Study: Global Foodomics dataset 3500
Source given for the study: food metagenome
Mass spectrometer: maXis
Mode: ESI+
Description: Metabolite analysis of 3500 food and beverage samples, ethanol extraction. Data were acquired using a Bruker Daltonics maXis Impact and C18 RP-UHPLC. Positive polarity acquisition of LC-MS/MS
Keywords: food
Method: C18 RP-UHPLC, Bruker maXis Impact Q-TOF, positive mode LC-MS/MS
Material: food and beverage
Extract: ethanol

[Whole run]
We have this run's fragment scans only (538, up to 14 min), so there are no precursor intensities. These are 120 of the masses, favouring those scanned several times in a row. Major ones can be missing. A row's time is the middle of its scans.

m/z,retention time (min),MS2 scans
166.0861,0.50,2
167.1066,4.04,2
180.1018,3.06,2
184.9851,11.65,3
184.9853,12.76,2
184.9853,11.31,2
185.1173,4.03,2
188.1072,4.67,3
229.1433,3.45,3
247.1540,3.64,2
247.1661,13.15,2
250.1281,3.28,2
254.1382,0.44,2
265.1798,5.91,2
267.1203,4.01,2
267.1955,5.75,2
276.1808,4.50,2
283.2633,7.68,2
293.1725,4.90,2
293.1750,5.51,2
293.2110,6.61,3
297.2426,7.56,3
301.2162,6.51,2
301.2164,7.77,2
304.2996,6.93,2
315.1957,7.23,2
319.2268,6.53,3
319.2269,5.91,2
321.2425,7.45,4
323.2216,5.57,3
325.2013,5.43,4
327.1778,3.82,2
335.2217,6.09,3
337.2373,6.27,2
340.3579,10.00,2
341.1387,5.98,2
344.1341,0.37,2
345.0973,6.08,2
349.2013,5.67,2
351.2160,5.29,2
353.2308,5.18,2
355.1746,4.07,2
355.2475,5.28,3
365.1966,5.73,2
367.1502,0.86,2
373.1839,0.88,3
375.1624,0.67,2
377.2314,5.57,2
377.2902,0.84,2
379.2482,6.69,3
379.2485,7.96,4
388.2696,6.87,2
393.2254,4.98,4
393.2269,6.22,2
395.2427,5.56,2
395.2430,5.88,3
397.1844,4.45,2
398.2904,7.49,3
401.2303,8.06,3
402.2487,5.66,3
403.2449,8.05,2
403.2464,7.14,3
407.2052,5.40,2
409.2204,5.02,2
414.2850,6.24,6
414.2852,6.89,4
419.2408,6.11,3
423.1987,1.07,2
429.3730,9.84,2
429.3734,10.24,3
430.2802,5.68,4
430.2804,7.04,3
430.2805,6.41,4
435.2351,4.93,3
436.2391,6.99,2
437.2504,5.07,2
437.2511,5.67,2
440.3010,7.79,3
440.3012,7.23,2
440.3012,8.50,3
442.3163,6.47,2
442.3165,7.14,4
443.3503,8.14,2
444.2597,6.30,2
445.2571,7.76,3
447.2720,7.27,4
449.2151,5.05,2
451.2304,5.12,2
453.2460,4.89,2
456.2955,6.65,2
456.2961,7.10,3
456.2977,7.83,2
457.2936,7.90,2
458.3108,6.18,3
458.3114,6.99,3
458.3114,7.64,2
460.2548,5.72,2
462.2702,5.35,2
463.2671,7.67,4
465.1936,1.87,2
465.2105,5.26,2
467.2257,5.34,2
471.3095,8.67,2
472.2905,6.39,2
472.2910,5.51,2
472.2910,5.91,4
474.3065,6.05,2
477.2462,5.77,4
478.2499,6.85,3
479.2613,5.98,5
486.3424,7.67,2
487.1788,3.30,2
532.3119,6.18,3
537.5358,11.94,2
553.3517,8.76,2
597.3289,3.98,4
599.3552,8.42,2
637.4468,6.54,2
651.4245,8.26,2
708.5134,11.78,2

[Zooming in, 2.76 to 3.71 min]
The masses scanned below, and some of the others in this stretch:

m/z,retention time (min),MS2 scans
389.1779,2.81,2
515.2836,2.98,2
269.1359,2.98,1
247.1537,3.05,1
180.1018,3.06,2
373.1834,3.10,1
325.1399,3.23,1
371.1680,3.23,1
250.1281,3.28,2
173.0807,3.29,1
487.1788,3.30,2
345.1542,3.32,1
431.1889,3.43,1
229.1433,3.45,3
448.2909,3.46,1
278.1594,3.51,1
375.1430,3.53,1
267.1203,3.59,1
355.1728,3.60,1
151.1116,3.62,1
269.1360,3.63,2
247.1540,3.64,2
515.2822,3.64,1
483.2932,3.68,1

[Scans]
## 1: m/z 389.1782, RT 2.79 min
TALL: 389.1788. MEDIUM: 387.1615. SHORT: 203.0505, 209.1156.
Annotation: Tentative composition C16H30NaO9+.

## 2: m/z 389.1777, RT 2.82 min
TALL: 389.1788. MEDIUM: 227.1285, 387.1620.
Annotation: Tentative composition C16H30NaO9+. This scan alone may not settle the call.

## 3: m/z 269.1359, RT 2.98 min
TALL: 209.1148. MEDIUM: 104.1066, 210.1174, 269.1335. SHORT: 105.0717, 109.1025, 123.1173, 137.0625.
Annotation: Tentative composition C12H22NaO5+. (p = 0.52).
Peak assignments: 209.1148 C10H18NaO3+ (loss of C2H4O2) | 269.1335 C12H22NaO5+ (precursor)

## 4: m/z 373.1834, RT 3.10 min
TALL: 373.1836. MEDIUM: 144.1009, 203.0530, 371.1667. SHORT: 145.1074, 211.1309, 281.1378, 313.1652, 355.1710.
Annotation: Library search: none. Tentative formulas, best first: C14H25N6O6+ 0.33. Low-mass fragments fit 145.1074 C5H13N4O+.

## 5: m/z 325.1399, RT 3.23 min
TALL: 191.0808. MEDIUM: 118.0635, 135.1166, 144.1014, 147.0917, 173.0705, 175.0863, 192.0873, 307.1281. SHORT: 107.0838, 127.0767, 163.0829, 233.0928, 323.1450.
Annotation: Likely Quinoxalinedione + 2Methyl +, Cc1cc2[nH]c(=O)c(=O)n(CC(O)C(O)C(O)CO)c2cc1C (C15H20N2O6, [M+H]+). (p = 0.77).
Peak assignments: 144.1014 C7H14NO2+ (loss of C8H7NO4) | 147.0917 C9H11N2+ (loss of C6H10O6) | 173.0705 C10H9N2O+ (loss of C5H12O5) | 175.0863 C10H11N2O+ (loss of C5H10O5) | 191.0808 C10H11N2O2+ (piece *n1c(=O)c(=O)[nH]c2cc(C)c(C)cc21) | 192.0873 C7H14NO5+ (loss of C8H7NO) | 233.0928 C12H13N2O3+ (piece *C(O)Cn1c(=O)c(=O)[nH]c2cc(C)c(C)cc21) | 307.1281 C15H19N2O5+ (loss of H2O)
Chance of each structure for C15H20N2O6 [M+H]+: Quinoxalinedione + 2Methyl +, Cc1cc2[nH]c(=O)c(=O)n(CC(O)C(O)C(O)CO)c2cc1C, p=0.77 | Cc1cc2[nH]c(=O)c(=O)[nH]c2c(CC(O)C(O)C(O)CO)c1C, p=0.05 | none of these, p=0.18

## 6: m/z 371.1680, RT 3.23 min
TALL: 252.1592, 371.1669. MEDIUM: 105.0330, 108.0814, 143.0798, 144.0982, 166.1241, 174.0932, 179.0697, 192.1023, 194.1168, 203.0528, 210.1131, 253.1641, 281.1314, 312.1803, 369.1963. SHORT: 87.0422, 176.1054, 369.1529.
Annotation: Tentative composition C16H28NaO8+. This scan alone may not settle the call.

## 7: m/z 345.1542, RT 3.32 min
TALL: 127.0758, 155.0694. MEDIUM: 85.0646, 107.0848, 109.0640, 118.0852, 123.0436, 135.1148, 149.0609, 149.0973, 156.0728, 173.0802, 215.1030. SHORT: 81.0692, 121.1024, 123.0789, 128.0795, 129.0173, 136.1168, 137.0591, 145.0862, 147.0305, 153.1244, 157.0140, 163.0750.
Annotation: Tentative composition C16H25O8+. (p = 0.82).
Peak assignments: 81.0692 C6H9+ | 85.0646 C5H9O+ | 107.0848 C8H11+ | 109.0640 C7H9O+ | 123.0436 C7H7O2+ | 127.0758 C7H11O2+ | 137.0591 C8H9O2+ | 155.0694 C8H11O3+ (loss of C8H14O5) | 173.0802 C8H13O4+ (loss of C8H12O4)

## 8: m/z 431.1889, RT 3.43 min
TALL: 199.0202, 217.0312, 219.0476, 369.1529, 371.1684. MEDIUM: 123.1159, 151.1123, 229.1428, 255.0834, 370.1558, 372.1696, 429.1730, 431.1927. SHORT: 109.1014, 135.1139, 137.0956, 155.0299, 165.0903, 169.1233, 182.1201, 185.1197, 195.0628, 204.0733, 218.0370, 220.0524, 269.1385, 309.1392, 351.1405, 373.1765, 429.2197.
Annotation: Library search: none. Tentative formulas, best first: C18H32NaO10+ 0.22. Precursor loses C2H4O2 to 371.1684.

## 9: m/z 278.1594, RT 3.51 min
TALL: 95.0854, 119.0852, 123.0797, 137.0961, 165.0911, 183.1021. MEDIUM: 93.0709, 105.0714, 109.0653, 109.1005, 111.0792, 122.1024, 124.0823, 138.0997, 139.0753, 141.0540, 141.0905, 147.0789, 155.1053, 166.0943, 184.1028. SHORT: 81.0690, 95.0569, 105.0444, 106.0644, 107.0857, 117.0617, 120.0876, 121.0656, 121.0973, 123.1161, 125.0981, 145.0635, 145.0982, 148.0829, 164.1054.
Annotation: Tentative composition C12H24NO6+. (p = 0.82).
Peak assignments: 81.0690 C6H9+ (loss of C6H15NO6) | 95.0854 C7H11+ (loss of C5H13NO6) | 107.0857 C8H11+ | 109.0653 C7H9O+ | 109.1005 C8H13+ (loss of C4H11NO6) | 119.0852 C9H11+ | 137.0961 C9H13O+ | 139.0753 C8H11O2+ | 141.0540 C7H9O3+ | 141.0905 C8H13O2+ (loss of C4H11NO4) | 165.0911 C10H13O2+ | 183.1021 C10H15O3+

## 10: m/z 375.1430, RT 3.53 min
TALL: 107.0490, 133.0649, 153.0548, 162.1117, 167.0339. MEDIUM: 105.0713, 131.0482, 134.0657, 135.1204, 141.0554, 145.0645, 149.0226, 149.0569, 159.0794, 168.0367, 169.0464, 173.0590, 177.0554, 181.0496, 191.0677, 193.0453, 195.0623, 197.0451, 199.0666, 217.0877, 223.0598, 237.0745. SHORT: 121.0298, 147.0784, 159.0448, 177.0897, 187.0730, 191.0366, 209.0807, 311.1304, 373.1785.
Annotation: Tentative composition C20H23O7+. (p = 0.60).
Peak assignments: 107.0490 C7H7O+ | 131.0482 C9H7O+ | 133.0649 C9H9O+ | 141.0554 C7H9O3+ | 145.0645 C10H9O+ | 149.0226 C8H5O3+ | 153.0548 C8H9O3+ | 159.0448 C10H7O2+ | 159.0794 C11H11O+ | 167.0339 C8H7O4+ | 173.0590 C11H9O2+ | 177.0554 C10H9O3+ (loss of C10H14O4) | 177.0897 C11H13O2+ (loss of C9H10O5) | 181.0496 C9H9O4+ (loss of C11H14O3) | 197.0451 C9H9O5+ (loss of C11H14O2) | 209.0807 C11H13O4+ (loss of C9H10O3) | 223.0598 C11H11O5+ (loss of C9H12O2) | 237.0745 C12H13O5+ (loss of C8H10O2)

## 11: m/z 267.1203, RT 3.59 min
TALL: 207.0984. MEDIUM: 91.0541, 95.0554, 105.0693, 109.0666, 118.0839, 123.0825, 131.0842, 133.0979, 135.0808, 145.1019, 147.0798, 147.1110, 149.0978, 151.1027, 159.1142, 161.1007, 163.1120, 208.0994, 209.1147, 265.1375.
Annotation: Tentative composition C12H20NaO5+. (p = 0.81).
Peak assignments: 91.0541 C7H7+ | 105.0693 C8H9+ | 135.0808 C9H11O+ | 145.1019 C11H13+ | 147.0798 C10H11O+ | 163.1120 C11H15O+ | 207.0984 C10H16NaO3+ (loss of C2H4O2) | 209.1147 C10H18NaO3+ (loss of C2H2O2)

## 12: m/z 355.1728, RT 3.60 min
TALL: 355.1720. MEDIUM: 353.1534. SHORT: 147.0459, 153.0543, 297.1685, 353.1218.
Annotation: Ion formula C16H28NaO7+; adduct and structure open. This scan alone may not settle the call.

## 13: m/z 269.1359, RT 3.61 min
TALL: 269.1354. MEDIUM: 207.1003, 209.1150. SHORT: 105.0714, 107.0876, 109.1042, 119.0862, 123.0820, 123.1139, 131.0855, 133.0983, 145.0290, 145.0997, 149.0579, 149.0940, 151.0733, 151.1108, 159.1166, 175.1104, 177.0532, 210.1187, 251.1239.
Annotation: Tentative composition C12H22NaO5+. This scan alone may not settle the call. (p = 0.86).
Peak assignments: 119.0862 C9H11+ | 131.0855 C10H11+ | 149.0579 C7H10NaO2+ (loss of C5H12O3) | 151.0733 C7H12NaO2+ (loss of C5H10O3) | 209.1150 C10H18NaO3+ (loss of C2H4O2) | 251.1239 C12H20NaO4+ (loss of H2O) | 269.1354 C12H22NaO5+ (precursor)

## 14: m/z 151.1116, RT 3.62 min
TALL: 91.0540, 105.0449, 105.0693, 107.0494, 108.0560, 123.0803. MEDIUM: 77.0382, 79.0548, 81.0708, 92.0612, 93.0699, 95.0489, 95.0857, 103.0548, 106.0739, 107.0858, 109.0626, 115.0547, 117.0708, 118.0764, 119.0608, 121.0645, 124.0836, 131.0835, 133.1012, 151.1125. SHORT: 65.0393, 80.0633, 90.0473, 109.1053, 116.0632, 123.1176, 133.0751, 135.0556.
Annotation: Ion formula C10H15O+; adduct and structure open. (p = 1.00).
Peak assignments: 77.0382 C6H5+ (loss of C4H10O) | 79.0548 C6H7+ (loss of C4H8O) | 91.0540 C7H7+ (loss of C3H8O) | 93.0699 C7H9+ (loss of C3H6O) | 95.0489 C6H7O+ (loss of C4H8) | 95.0857 C7H11+ (loss of C3H4O) | 103.0548 C8H7+ | 105.0693 C8H9+ (loss of C2H6O) | 107.0494 C7H7O+ (loss of C3H8) | 107.0858 C8H11+ (loss of C2H4O) | 108.0560 C7H8O+• | 121.0645 C8H9O+ (loss of C2H6)

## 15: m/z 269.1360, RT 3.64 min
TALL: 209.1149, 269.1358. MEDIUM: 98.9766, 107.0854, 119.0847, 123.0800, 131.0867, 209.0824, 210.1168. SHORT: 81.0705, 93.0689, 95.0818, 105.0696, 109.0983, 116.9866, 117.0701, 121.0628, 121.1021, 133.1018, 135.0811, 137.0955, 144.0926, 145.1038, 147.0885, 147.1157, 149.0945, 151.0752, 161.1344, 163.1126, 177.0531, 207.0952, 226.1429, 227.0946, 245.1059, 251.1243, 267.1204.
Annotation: Tentative composition C12H22NaO5+. (p = 0.88).
Peak assignments: 81.0705 C6H9+ (loss of C6H13NaO5) | 93.0689 C7H9+ | 107.0854 C8H11+ | 119.0847 C9H11+ | 135.0811 C9H11O+ | 147.1157 C11H15+ | 209.1149 C10H18NaO3+ (loss of C2H4O2) | 251.1243 C12H20NaO4+ (loss of H2O) | 269.1358 C12H22NaO5+ (precursor)

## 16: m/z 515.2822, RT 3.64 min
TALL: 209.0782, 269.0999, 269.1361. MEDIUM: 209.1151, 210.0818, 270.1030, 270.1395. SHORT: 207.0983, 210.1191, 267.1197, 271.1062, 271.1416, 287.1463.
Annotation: Tentative composition C24H44NaO10+. (p = 0.71).
Peak assignments: 209.0782 C9H14NaO4+ | 209.1151 C10H18NaO3+ | 269.0999 C11H18NaO6+ | 269.1361 C12H22NaO5+

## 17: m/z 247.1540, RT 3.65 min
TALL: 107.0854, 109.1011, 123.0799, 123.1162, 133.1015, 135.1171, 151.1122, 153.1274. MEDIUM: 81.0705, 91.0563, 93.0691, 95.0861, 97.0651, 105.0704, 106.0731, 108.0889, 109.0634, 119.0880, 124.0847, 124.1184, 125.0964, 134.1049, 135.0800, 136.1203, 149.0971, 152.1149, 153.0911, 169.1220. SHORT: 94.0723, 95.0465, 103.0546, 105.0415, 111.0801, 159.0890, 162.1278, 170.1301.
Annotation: Ion C12H23O5+, likely [M+H]+ of C12H22O5; structure open. (p = 0.91).
Peak assignments: 81.0705 C6H9+ (loss of C6H14O5) | 93.0691 C7H9+ | 95.0861 C7H11+ (loss of C5H12O5) | 97.0651 C6H9O+ (loss of C6H14O4) | 103.0546 C8H7+ | 105.0704 C8H9+ | 107.0854 C8H11+ | 109.1011 C8H13+ (loss of C4H10O5) | 111.0801 C7H11O+ (loss of C5H12O4) | 125.0964 C8H13O+ (loss of C4H10O4) | 135.0800 C9H11O+ | 153.0911 C9H13O2+ | 169.1220 C10H17O2+ (loss of C2H6O3)

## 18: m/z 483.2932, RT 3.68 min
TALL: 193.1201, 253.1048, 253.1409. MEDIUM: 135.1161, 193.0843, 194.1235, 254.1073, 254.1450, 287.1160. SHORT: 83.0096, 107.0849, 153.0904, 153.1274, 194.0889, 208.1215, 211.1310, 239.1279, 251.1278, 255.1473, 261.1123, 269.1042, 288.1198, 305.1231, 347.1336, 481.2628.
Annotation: Tentative composition C24H44NaO8+. (p = 0.75).
Peak assignments: 193.0843 C9H14NaO3+ | 193.1201 C10H18NaO2+ | 253.1048 C11H18NaO5+ | 253.1409 C12H22NaO4+

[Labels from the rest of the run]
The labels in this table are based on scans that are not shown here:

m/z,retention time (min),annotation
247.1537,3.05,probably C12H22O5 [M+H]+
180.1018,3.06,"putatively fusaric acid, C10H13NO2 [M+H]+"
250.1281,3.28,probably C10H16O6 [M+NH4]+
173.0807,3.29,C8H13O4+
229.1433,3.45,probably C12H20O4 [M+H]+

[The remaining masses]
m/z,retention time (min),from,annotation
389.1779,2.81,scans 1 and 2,tentatively C16H30NaO9+
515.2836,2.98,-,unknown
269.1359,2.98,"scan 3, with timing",probably [M+Na]+ of the molecule that gives 247.1537 (C12H22O5)
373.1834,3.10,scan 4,unknown
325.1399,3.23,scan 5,"likely Quinoxalinedione + 2Methyl +, C15H20N2O6 [M+H]+"
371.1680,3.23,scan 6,tentatively C16H28NaO8+
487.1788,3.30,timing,probably [2M+Na]+ of the molecule that gives 250.1281 (C10H16O6)
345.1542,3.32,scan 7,tentatively C16H25O8+
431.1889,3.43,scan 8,unknown
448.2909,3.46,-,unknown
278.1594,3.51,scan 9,tentatively C12H24NO6+
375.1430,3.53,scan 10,tentatively C20H23O7+
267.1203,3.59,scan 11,tentatively C12H20NaO5+
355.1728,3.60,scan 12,probably C16H28NaO7+
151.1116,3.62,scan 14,C10H15O+
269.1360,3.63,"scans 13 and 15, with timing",probably [M+Na]+ of the molecule that gives 247.1540 (C12H22O5)
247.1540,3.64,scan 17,probably C12H22O5 [M+H]+
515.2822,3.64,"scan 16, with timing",probably [2M+Na]+ of the molecule that gives 247.1540 (C12H22O5)
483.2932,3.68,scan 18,tentatively C24H44NaO8+

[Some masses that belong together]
- At 3.05 min, 2 masses probably come from one molecule, C12H22O5: 247.1537 [M+H]+ and 269.1359 [M+Na]+.
- At 3.28 min, 2 masses probably come from one molecule, C10H16O6: 250.1281 [M+NH4]+ and 487.1788 [2M+Na]+.
- At 3.64 min, 3 masses probably come from one molecule, C12H22O5: 247.1540 [M+H]+, 269.1360 [M+Na]+ and 515.2822 [2M+Na]+.